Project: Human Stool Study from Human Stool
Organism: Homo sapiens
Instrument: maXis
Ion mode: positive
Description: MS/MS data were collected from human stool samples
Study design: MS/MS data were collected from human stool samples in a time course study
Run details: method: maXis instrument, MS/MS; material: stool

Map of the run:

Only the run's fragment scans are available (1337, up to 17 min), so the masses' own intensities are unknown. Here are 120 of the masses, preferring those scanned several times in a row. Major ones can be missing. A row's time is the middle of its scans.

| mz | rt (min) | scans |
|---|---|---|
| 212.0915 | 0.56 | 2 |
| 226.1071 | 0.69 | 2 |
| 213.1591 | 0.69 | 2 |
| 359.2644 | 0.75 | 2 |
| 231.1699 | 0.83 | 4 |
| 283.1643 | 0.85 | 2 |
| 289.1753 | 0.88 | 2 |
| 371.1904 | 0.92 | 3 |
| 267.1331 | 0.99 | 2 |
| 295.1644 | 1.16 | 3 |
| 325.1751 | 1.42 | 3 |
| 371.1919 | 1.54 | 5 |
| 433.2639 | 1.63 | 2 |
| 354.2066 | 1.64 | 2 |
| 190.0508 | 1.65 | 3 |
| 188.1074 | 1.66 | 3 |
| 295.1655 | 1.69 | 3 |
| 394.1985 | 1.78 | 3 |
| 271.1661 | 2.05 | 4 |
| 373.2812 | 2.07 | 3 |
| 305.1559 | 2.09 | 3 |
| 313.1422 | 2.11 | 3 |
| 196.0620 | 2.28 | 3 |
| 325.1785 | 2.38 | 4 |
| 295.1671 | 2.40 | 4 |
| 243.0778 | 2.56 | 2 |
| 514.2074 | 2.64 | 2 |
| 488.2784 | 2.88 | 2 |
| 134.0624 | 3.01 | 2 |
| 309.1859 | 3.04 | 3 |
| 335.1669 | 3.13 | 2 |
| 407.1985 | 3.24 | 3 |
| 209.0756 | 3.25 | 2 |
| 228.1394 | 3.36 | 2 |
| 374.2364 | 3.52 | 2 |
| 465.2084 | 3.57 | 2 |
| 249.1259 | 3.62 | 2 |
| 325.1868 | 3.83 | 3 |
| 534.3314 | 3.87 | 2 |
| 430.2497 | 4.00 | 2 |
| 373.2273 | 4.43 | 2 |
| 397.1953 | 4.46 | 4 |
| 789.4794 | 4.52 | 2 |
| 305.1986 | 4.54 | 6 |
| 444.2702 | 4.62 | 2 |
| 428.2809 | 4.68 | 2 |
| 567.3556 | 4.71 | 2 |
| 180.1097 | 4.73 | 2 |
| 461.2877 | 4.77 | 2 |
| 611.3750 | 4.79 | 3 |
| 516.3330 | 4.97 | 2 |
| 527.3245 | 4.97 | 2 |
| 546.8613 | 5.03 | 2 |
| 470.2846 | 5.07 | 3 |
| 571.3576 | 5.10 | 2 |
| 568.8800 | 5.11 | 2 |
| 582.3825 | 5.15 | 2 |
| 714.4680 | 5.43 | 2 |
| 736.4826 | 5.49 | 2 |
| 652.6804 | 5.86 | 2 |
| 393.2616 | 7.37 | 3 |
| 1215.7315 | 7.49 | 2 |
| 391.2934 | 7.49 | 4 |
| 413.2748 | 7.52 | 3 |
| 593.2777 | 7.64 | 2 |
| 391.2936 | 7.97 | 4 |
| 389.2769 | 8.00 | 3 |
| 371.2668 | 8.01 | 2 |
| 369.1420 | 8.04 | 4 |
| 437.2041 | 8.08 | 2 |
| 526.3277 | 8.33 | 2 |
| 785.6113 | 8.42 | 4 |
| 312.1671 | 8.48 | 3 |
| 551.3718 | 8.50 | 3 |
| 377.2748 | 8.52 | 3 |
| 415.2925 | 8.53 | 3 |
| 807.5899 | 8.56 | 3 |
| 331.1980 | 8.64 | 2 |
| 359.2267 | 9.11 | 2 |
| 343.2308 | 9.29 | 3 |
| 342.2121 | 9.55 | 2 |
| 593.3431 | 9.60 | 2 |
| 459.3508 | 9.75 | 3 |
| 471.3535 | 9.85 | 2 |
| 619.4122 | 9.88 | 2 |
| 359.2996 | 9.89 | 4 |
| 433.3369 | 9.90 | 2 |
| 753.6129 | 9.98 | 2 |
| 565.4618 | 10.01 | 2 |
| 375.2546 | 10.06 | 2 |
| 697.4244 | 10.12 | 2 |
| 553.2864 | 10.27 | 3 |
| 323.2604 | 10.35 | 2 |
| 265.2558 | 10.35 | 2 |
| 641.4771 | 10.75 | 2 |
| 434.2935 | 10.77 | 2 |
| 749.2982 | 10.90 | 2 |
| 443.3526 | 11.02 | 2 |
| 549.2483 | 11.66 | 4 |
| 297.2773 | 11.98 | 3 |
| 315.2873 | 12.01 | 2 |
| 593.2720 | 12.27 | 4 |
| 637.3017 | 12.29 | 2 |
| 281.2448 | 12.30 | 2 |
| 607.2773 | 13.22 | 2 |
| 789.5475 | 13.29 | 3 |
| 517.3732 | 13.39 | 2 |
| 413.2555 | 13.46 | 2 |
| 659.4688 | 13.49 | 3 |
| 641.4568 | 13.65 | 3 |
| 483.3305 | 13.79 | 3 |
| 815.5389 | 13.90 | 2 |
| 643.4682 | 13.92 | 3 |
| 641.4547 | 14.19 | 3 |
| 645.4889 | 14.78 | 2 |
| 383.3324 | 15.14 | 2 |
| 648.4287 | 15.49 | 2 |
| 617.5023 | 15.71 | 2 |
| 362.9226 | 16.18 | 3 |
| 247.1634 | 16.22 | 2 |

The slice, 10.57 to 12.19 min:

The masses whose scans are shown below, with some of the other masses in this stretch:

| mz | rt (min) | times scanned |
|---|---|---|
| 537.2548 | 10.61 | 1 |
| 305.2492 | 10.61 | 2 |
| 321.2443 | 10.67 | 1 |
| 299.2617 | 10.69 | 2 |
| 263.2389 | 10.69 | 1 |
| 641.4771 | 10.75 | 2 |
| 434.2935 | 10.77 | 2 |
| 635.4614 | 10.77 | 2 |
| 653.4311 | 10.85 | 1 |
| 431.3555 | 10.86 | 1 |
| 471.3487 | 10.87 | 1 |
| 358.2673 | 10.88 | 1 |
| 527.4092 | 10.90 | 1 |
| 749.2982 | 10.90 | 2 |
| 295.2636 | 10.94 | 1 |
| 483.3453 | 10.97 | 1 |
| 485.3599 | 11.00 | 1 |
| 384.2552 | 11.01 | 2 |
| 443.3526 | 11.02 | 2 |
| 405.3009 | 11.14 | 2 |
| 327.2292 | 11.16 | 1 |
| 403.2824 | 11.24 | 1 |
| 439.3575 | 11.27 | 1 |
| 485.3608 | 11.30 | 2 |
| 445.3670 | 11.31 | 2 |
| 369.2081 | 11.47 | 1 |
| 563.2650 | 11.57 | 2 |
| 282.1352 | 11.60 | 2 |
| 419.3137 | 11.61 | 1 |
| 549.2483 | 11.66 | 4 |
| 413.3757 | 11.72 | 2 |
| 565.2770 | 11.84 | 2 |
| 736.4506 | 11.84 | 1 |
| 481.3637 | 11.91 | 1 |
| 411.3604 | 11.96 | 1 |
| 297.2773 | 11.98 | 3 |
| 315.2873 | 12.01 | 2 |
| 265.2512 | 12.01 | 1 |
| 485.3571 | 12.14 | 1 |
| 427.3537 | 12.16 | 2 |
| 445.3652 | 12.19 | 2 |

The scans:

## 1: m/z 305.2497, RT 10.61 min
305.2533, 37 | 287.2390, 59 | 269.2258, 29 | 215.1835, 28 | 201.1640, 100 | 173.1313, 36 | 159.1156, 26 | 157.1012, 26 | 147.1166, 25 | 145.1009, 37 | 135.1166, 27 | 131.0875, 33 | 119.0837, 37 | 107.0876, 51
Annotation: Tentative composition C20H33O2+.
Peaks: 119.0837 C9H11+ | 131.0875 C10H11+ | 135.1166 C10H15+ | 145.1009 C11H13+ | 147.1166 C11H15+ | 157.1012 C12H13+ | 159.1156 C12H15+ | 173.1313 C13H17+ | 201.1640 C15H21+ | 269.2258 C20H29+ loss of 2 H2O | 287.2390 C20H31O+ loss of H2O

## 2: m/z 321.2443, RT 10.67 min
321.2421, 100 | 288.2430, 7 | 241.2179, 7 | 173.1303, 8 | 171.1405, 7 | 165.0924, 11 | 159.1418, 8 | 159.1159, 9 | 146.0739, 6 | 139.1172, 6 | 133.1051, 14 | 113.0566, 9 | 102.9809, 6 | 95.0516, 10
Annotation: Ion formula C20H33O3+; adduct and structure open. This scan alone may not settle the call.

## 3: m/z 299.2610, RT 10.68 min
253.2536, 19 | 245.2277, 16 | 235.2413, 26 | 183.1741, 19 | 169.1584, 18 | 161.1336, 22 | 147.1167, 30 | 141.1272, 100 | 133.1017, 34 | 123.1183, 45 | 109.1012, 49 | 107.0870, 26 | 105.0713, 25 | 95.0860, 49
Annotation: Tentatively 10-Oxooctadecanoic acid, CCCCCCCCC(=O)CCCCCCCCC(=O)O (C18H34O3, [M+H]+). This scan alone may not settle the call.
Structure candidates for C18H34O3 [M+H]+, most likely first: 10-Oxooctadecanoic acid, CCCCCCCCC(=O)CCCCCCCCC(=O)O: 0.51 | FA 18:1+1O, CCCCCCCCC1OC1CCCCCCCC(=O)O: 0.03 | other: 0.46
Peaks: 95.0860 C7H11+ | 105.0713 C8H9+ | 107.0870 C8H11+ | 109.1012 C8H13+ | 123.1183 C9H15+ | 133.1017 C10H13+ | 141.1272 C9H17O+ | 147.1167 C11H15+ | 161.1336 C12H17+ | 169.1584 C11H21O+ | 183.1741 C12H23O+ | 235.2413 C17H31+ loss of CH2O2 + H2O | 245.2277 C18H29+ loss of 3 H2O | 253.2536 C17H33O+ loss of CH2O2

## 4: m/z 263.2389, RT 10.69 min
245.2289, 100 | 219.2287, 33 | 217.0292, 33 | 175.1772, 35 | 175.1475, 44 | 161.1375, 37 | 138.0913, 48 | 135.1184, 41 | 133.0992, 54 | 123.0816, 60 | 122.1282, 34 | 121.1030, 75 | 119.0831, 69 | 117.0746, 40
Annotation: Tentative composition C18H31O+. Some main peaks are unassigned, so the spectrum may be mixed.

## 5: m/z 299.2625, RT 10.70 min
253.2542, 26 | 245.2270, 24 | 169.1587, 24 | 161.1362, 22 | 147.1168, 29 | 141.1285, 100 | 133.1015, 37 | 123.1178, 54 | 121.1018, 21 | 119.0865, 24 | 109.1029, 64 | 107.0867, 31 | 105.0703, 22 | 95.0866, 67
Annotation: Small ions: 123.1178 C9H15+, 109.1029 C8H13+, 95.0866 C7H11+.

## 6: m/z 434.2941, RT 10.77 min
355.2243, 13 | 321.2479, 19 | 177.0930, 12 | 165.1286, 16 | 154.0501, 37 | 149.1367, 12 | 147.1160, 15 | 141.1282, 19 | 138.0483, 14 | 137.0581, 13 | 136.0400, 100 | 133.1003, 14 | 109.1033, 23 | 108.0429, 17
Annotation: Ion C25H40NO5+, likely [M+H]+ of C25H39NO5; structure open. This scan alone may not settle the call.
Peaks: 108.0429 C6H6NO+ | 133.1003 C10H13+ | 136.0400 C7H6NO2+ | 137.0581 C8H9O2+ | 141.1282 C9H17O+ | 147.1160 C11H15+ | 154.0501 C7H8NO3+ | 165.1286 C11H17O+ | 177.0930 C11H13O2+ | 355.2243 C23H31O3+

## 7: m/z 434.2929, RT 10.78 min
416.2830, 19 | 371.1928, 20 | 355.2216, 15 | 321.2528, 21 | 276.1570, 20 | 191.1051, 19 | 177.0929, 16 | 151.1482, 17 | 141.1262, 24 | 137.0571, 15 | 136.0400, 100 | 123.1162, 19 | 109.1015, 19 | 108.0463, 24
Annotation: Tentative composition C25H40NO5+.
Structure candidates, most likely first: manoalide, CC(=CCCC1=CCC(C2=CC(=O)OC2O)OC1O)CCC1=C(C)CCCC1(C)C as [M+NH4]+: 0.07 | 3-Nitrobenzyl 3-oxooctadecanoate, CCCCCCCCCCCCCCCC(=O)CC(=O)OCc1cccc([N+](=O)[O-])c1 as [M+H]+: 0.04 | CC(=CCCC(C=O)=CCC(O)C1=CC(=O)OC1O)CCC1=C(C)CCCC1(C)C as [M+NH4]+: 0.04 | other: 0.85
Peaks: 108.0463 C6H6NO+ | 109.1015 C8H13+ | 123.1162 C9H15+ | 136.0400 C7H6NO2+ | 141.1262 C9H17O+ | 151.1482 C11H19+ | 177.0929 C11H13O2+ | 191.1051 C12H15O2+ | 276.1570 C16H22NO3+ | 416.2830 C25H38NO4+ loss of H2O

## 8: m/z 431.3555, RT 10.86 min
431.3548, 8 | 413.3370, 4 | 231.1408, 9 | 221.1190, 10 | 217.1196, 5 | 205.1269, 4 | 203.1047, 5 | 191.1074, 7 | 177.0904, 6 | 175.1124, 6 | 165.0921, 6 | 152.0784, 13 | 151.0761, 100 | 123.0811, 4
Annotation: Tentative composition C28H47O3+.
Structure candidates for C28H46O3 [M+H]+, most likely first: Cc1c(O)cc2c(c1C)OC(C)(C(=O)CCC(C)CCCC(C)CCCC(C)C)CC2 (in silico): 0.08 | Cc1c(O)cc2c(c1C)OC(C)(CCCC(C)CCCC(C)CCCC(C)C)CC2=O: 0.05 | Cc1cc(O)c(C=O)c2c1OC(C)(CCCC(C)CCCC(C)CCCC(C)C)CC2: 0.04 | Cc1c(O)cc2c(c1C)OC(C)(CCCC(C)CCCC(C)CCCC(C)C=O)CC2 (in silico): 0.03 | other: 0.80
Peaks: 151.0761 C9H11O2+ | 165.0921 C10H13O2+ | 175.1124 C12H15O+ | 177.0904 C11H13O2+ | 191.1074 C12H15O2+ | 203.1047 C13H15O2+ | 221.1190 C13H17O3+ | 431.3548 C28H47O3+ (precursor)

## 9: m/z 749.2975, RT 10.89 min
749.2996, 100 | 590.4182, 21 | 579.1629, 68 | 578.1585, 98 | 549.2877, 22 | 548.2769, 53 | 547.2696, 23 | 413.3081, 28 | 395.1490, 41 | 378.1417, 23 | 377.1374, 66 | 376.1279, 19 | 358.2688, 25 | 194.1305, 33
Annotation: Ion C42H46NaO11+, likely [M+Na]+ of C42H46O11; structure open.
Structure candidates for C42H46O11 [M+Na]+, most likely first: CC(=CCOc1c2c(cc3occc13)OC1(C=C2)OC(CCC(C)=CCOc2c3ccoc3cc3oc(=O)ccc23)C(C)(C)O1)CCC(O)C(C)(C)O: 0.37 | Paradisin A, CC(=CCOc1c2ccoc2cc2oc(=O)ccc12)CCC(OC(C)(C)C(O)CCC(C)=CCOc1c2ccoc2cc2oc(=O)ccc12)C(C)(C)O: 0.19 | CC(=CCOc1c2c(cc3ccoc13)OC1(C=C2)OC(CCC(C)=CCOc2c3ccoc3cc3oc(=O)ccc23)C(C)(C)O1)CCC(O)C(C)(C)O: 0.04 | other: 0.40

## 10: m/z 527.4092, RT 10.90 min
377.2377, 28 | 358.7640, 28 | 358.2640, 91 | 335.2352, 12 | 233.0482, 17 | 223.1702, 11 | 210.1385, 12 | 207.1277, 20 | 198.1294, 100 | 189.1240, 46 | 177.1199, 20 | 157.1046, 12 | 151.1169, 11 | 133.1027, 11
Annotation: Not annotated.

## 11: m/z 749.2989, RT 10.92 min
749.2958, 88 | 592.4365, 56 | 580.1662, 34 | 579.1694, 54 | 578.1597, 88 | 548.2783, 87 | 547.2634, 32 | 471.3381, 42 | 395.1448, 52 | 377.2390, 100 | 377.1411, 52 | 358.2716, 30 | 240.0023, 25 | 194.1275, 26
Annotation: Ion C42H46NaO11+, likely [M+Na]+ of C42H46O11; structure open. This scan alone may not settle the call.
Structure candidates for C42H46O11 [M+Na]+, most likely first: CC(=CCOc1c2c(cc3occc13)OC1(C=C2)OC(CCC(C)=CCOc2c3ccoc3cc3oc(=O)ccc23)C(C)(C)O1)CCC(O)C(C)(C)O: 0.27 | Paradisin A, CC(=CCOc1c2ccoc2cc2oc(=O)ccc12)CCC(OC(C)(C)C(O)CCC(C)=CCOc1c2ccoc2cc2oc(=O)ccc12)C(C)(C)O: 0.13 | CC(=CCOc1c2c(cc3ccoc13)OC1(C=C2)OC(CCC(C)=CCOc2c3ccoc3cc3oc(=O)ccc23)C(C)(C)O1)CCC(O)C(C)(C)O: 0.03 | other: 0.57

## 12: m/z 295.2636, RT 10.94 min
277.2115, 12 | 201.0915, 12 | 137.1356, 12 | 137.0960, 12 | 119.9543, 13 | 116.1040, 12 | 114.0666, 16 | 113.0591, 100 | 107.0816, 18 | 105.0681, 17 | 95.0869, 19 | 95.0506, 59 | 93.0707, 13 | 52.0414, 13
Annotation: Tentative composition C19H35O2+.
Structure candidates for C19H34O2 [M+H]+, most likely first: [(2E)-3,7-dimethylocta-2,6-dienyl] nonanoate, CCCCCCCCC(=O)OCC=C(C)CCC=C(C)C: 0.14 | butan-2-yl (2E,4E)-3,7,11-trimethyldodeca-2,4-dienoate, CCC(C)OC(=O)C=C(C)C=CCC(C)CCCC(C)C: 0.07 | tridecyl (E)-3-cyclopropylprop-2-enoate, CCCCCCCCCCCCCOC(=O)C=CC1CC1: 0.07 | tridecyl (2E,4E)-hexa-2,4-dienoate, CC=CC=CC(=O)OCCCCCCCCCCCCC: 0.07 | 2-methylpropyl (2E,4E)-3,7,11-trimethyldodeca-2,4-dienoate, CC(C=CCC(C)CCCC(C)C)=CC(=O)OCC(C)C: 0.03 | other: 0.62
Peaks: 93.0707 C7H9+ | 95.0506 C6H7O+ | 95.0869 C7H11+ | 105.0681 C8H9+ | 113.0591 C6H9O2+ | 137.0960 C9H13O+

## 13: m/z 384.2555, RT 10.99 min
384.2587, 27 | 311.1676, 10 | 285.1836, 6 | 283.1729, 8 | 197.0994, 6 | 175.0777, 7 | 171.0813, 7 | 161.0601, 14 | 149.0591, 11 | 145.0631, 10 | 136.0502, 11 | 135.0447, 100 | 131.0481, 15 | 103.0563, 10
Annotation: Level 3: C24H33NO3 | [M+H]+ | guineensine or isomer | CC(C)CNC(=O)C=CC=CCCCCCCC=Cc1ccc2c(c1)OCO2 Chain isomers are possible.
Peaks: 131.0481 C9H7O+ | 135.0447 C8H7O2+ | 145.0631 C10H9O+ | 149.0591 C9H9O2+ | 161.0601 C10H9O2+ | 171.0813 C12H11O+ | 311.1676 C20H23O3+ loss of C4H11N

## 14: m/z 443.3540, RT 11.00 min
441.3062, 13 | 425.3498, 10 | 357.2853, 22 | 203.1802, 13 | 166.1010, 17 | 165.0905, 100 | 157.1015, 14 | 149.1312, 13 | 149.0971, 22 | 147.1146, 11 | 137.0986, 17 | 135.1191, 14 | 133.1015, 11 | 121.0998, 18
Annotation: Tentative composition C29H47O3+.
Structure candidates for C29H46O3 [M+H]+, most likely first: CC(C)=CCCC(C)=CCCC(C)=CCCC(C)(O)CCc1c(C)c(O)c(C)c(C)c1O: 0.19 | other: 0.81
Peaks: 121.0998 C9H13+ | 133.1015 C10H13+ | 149.0971 C10H13O+ | 149.1312 C11H17+ | 157.1015 C12H13+ | 165.0905 C10H13O2+ | 203.1802 C15H23+

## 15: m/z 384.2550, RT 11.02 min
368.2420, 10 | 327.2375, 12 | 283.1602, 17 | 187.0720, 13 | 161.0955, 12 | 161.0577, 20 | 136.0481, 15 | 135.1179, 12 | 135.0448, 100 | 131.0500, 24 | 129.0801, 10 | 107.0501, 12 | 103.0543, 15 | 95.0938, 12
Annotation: [M+H]+ of C24H33NO3; probably guineensine, CC(C)CNC(=O)C=CC=CCCCCCCC=Cc1ccc2c(c1)OCO2 or a near isomer.
Structure candidates for C24H33NO3 [M+H]+, most likely first: guineensine, CC(C)CNC(=O)C=CC=CCCCCCCC=Cc1ccc2c(c1)OCO2: 0.26 | CC(C)CCNC(=O)C=CC=CCCCCCC=Cc1ccc2c(c1)OCO2: 0.08 | other: 0.66
Peaks: 103.0543 C8H7+ | 107.0501 C7H7O+ | 131.0500 C9H7O+ | 135.0448 C8H7O2+ | 135.1179 C10H15+ | 161.0955 C11H13O+

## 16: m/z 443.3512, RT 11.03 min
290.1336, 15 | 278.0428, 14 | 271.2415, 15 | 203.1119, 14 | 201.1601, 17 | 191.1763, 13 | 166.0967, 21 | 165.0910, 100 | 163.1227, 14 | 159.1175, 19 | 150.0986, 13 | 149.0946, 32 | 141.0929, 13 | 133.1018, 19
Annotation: Tentative composition C29H47O3+. Some main peaks are unassigned, so the spectrum may be mixed.

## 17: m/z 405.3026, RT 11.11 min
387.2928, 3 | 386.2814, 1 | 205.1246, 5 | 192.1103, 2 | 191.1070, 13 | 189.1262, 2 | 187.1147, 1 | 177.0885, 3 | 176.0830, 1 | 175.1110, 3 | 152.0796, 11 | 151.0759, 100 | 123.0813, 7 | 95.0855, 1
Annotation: [M+H]+ of C25H40O4; probably 11'-Carboxy-gamma-chromanol, Cc1c(O)cc2c(c1C)OC(C)(CCCC(C)CCCC(C)CCC(=O)O)CC2 or a near isomer. Class: Prenol lipids.
Peaks: 123.0813 C8H11O+ | 151.0759 C9H11O2+ | 191.1070 C12H15O2+ | 205.1246 C13H17O2+

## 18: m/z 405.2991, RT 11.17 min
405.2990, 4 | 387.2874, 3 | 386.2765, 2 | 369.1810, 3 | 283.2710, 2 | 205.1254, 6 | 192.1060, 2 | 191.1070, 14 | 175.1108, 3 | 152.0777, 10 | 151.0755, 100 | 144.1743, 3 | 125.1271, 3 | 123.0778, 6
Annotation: [M+H]+ of C25H40O4; a weak lead is 11'-Carboxy-gamma-chromanol, Cc1c(O)cc2c(c1C)OC(C)(CCCC(C)CCCC(C)CCC(=O)O)CC2 or something close to it. This scan alone may not settle the call.
Peaks: 151.0755 C9H11O2+ | 191.1070 C12H15O2+ | 405.2990 C25H41O4+ (precursor)

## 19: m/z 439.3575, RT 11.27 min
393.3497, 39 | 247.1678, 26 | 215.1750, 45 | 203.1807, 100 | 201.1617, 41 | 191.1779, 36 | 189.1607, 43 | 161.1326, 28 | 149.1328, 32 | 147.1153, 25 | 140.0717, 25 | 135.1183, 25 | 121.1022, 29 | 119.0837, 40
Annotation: Ion formula C30H47O2+; adduct and structure open.
Peaks: 119.0837 C9H11+ | 121.1022 C9H13+ | 135.1183 C10H15+ | 147.1153 C11H15+ | 149.1328 C11H17+ | 161.1326 C12H17+ | 191.1779 C14H23+ | 201.1617 C15H21+ | 203.1807 C15H23+ | 247.1678 C16H23O2+ | 393.3497 C29H45+ loss of CH2O2

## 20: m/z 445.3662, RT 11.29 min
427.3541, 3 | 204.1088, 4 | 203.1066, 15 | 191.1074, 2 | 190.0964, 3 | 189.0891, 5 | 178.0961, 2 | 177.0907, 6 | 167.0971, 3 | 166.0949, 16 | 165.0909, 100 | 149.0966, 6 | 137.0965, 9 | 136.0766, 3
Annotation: Tentative composition C29H49O3+. Class: Prenol lipids.
Peaks: 137.0965 C9H13O+ | 149.0966 C10H13O+ | 165.0909 C10H13O2+ | 177.0907 C11H13O2+ | 189.0891 C12H13O2+ | 203.1066 C13H15O2+

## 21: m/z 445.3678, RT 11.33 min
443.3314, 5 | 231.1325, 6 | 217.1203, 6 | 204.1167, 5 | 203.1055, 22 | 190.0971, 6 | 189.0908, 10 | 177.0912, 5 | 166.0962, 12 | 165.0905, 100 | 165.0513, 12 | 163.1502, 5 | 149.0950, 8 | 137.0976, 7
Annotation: Ion formula C29H49O3+; adduct and structure open.
Structure candidates for C29H48O3 [M+H]+, most likely first: Cc1c(C)c2c(c(C)c1O)CC(=O)C(C)(CCCC(C)CCCC(C)CCCC(C)C)O2: 0.21 | Cc1c(C)c2c(c(C)c1O)CCC(C=O)(CCCC(C)CCCC(C)CCCC(C)C)O2 (in silico): 0.03 | other: 0.76
Peaks: 137.0976 C9H13O+ | 149.0950 C10H13O+ | 165.0905 C10H13O2+ | 177.0912 C11H13O2+ | 189.0908 C12H13O2+ | 203.1055 C13H15O2+ | 217.1203 C14H17O2+

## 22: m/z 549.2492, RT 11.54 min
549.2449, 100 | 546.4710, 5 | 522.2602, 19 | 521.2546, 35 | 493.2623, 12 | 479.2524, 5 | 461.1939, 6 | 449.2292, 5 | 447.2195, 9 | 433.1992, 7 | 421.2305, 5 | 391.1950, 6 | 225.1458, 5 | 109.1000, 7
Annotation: Losses from the precursor: CO to 521.2546, C12H20O10 to 225.1458.

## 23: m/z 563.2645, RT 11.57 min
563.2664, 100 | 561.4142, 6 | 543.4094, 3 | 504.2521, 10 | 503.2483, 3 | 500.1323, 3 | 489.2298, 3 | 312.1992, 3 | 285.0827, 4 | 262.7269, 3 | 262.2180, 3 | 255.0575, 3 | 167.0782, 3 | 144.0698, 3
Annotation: Losses from the precursor: C2H4O2 to 503.2483.

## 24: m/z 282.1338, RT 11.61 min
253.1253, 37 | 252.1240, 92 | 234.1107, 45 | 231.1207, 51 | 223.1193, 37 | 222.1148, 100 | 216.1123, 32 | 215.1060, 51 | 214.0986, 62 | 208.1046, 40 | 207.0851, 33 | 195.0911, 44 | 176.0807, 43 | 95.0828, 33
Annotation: Losses from the precursor: CH2O to 252.1240, C2H4O2 to 222.1148.

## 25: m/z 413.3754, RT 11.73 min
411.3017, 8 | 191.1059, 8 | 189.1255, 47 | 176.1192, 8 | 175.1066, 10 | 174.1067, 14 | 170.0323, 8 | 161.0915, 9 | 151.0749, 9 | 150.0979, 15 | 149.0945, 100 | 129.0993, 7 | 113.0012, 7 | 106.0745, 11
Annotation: Tentative composition C29H49O+. This scan alone may not settle the call.
Peaks: 149.0945 C10H13O+ | 189.1255 C13H17O+

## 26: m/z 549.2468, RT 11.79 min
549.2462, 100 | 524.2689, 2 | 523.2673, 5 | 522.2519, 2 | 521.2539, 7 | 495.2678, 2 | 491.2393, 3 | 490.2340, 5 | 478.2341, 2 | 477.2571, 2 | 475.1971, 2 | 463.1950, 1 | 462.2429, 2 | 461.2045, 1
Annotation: Losses from the precursor: CO to 521.2539.

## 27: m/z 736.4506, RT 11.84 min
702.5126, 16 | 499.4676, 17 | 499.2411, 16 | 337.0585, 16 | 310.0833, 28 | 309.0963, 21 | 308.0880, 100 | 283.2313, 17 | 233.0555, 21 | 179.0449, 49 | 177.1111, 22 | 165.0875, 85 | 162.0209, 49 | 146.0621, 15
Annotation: Ion C39H66N3O8S+, likely [M+H]+ of C39H65N3O8S; structure open. This scan alone may not settle the call.
Peaks: 146.0621 C6H12NOS+ | 162.0209 C5H8NO3S+ | 165.0875 C5H13N2O4+ | 179.0449 C8H7N2O3+ | 233.0555 C11H9N2O4+ | 499.2411 C25H39O8S+

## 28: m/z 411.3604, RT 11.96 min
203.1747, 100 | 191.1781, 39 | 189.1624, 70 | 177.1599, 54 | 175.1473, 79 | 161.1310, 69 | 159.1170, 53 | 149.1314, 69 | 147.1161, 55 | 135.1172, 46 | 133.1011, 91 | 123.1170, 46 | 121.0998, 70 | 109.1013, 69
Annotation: Ion formula C29H47O+; adduct and structure open. This scan alone may not settle the call.
Structure candidates, most likely first: CC(C)=CCCC(C)(O)C1CCC2C1C(O)CC1C2(C)CCC2C(C)(C)C(O)CCC21C as [M+H-2H2O]+: 0.09 | CC(C)=CCCC(O)C1CCC2(C)C1C(O)CC1C3(C)CCC(O)C(C)(C)C3CCC12C as [M+H-2H2O]+: 0.04 | CC1(C)CCC2CCC3(C)C(=CCC4C5(C)CCC(=O)C(C)(C)C5CCC43C)C2C1 as [M+H]+: 0.04 | other: 0.83
Peaks: 109.1013 C8H13+ | 121.0998 C9H13+ | 123.1170 C9H15+ | 133.1011 C10H13+ | 135.1172 C10H15+ | 147.1161 C11H15+ | 149.1314 C11H17+ | 159.1170 C12H15+ | 161.1310 C12H17+ | 175.1473 C13H19+ | 189.1624 C14H21+ | 191.1781 C14H23+

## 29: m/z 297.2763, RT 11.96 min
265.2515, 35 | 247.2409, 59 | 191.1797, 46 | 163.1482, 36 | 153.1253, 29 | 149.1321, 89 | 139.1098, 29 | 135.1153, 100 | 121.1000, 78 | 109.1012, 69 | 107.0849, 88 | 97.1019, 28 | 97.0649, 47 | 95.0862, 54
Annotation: Tentatively the lipid FA 18:1 methyl ester (C19H36O2, [M+H]+).
Peaks: 95.0862 C7H11+ | 97.0649 C6H9O+ | 97.1019 C7H13+ | 107.0849 C8H11+ | 109.1012 C8H13+ | 121.1000 C9H13+ | 135.1153 C10H15+ | 149.1321 C11H17+ | 163.1482 C12H19+ | 247.2409 C18H31+ | 265.2515 C18H33O+ loss of CH4O

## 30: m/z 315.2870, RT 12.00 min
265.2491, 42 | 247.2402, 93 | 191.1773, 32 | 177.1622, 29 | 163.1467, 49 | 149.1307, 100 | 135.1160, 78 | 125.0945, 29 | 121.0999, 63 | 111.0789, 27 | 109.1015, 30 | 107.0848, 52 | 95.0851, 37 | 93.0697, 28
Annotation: Ion C19H39O3+, likely [M+H]+ of C19H38O3; structure open.
Peaks: 93.0697 C7H9+ | 95.0851 C7H11+ | 107.0848 C8H11+ | 109.1015 C8H13+ | 111.0789 C7H11O+ | 121.0999 C9H13+ | 125.0945 C8H13O+ | 135.1160 C10H15+ | 149.1307 C11H17+ | 163.1467 C12H19+ | 247.2402 C18H31+

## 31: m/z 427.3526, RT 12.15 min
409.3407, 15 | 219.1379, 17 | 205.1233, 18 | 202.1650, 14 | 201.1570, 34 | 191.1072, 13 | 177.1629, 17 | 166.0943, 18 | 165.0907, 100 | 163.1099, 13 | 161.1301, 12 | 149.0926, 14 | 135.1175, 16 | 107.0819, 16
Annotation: Ion formula C29H47O2+; adduct and structure open. This scan alone may not settle the call.
Peaks: 135.1175 C10H15+ | 163.1099 C11H15O+ | 165.0907 C10H13O2+ | 177.1629 C13H21+ | 191.1072 C12H15O2+ | 205.1233 C13H17O2+ | 219.1379 C14H19O2+

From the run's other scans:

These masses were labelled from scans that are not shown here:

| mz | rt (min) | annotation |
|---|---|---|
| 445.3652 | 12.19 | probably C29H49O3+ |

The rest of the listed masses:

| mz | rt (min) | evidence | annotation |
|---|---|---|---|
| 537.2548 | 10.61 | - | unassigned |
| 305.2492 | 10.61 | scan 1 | tentatively C20H33O2+ |
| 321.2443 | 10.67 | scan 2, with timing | probably C20H33O3+, though it may just be [M+Na]+ of the molecule that gives 299.2617 (tentatively 10-Oxooctadecanoic acid) |
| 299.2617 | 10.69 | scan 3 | tentatively 10-Oxooctadecanoic acid, C18H34O3 [M+H]+ |
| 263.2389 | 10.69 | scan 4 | tentatively C18H31O+ (the spectrum may be mixed) |
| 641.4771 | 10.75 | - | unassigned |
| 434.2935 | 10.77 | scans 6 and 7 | probably C25H39NO5 [M+H]+ |
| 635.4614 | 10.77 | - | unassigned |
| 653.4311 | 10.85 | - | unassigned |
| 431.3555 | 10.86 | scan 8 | tentatively C28H47O3+ |
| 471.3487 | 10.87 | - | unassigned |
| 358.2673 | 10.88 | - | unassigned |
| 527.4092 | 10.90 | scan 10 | unassigned |
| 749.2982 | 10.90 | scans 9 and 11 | probably C42H46O11 [M+Na]+ |
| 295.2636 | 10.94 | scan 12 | tentatively C19H35O2+ |
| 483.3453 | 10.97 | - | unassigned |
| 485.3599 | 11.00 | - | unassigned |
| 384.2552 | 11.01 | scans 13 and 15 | likely guineensine or an isomer, C24H33NO3 [M+H]+ |
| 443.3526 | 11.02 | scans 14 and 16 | tentatively C29H47O3+ |
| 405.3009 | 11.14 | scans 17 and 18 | likely 11'-Carboxy-gamma-chromanol or an isomer, C25H40O4 [M+H]+ |
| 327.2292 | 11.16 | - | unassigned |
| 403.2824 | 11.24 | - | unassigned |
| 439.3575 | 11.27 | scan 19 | C30H47O2+ |
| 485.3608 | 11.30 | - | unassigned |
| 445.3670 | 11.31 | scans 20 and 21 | tentatively C29H49O3+ |
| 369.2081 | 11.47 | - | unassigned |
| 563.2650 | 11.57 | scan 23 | unassigned |
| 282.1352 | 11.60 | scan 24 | unassigned |
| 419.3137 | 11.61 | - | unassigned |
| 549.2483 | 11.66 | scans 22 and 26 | unassigned |
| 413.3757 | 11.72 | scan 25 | tentatively C29H49O+ |
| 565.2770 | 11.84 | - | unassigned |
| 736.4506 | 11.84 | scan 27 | probably C39H65N3O8S [M+H]+ |
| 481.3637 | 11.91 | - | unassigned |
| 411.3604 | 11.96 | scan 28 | probably C29H47O+ |
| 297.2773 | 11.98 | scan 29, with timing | tentatively FA 18:1 methyl ester, C19H36O2 [M+H]+, though it may just be [M+H-H2O]+ of the molecule that gives 315.2873 (C19H38O3) |
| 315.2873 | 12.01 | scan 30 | probably C19H38O3 [M+H]+ |
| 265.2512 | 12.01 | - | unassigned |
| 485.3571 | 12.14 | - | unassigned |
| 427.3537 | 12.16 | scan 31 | probably C29H47O2+ |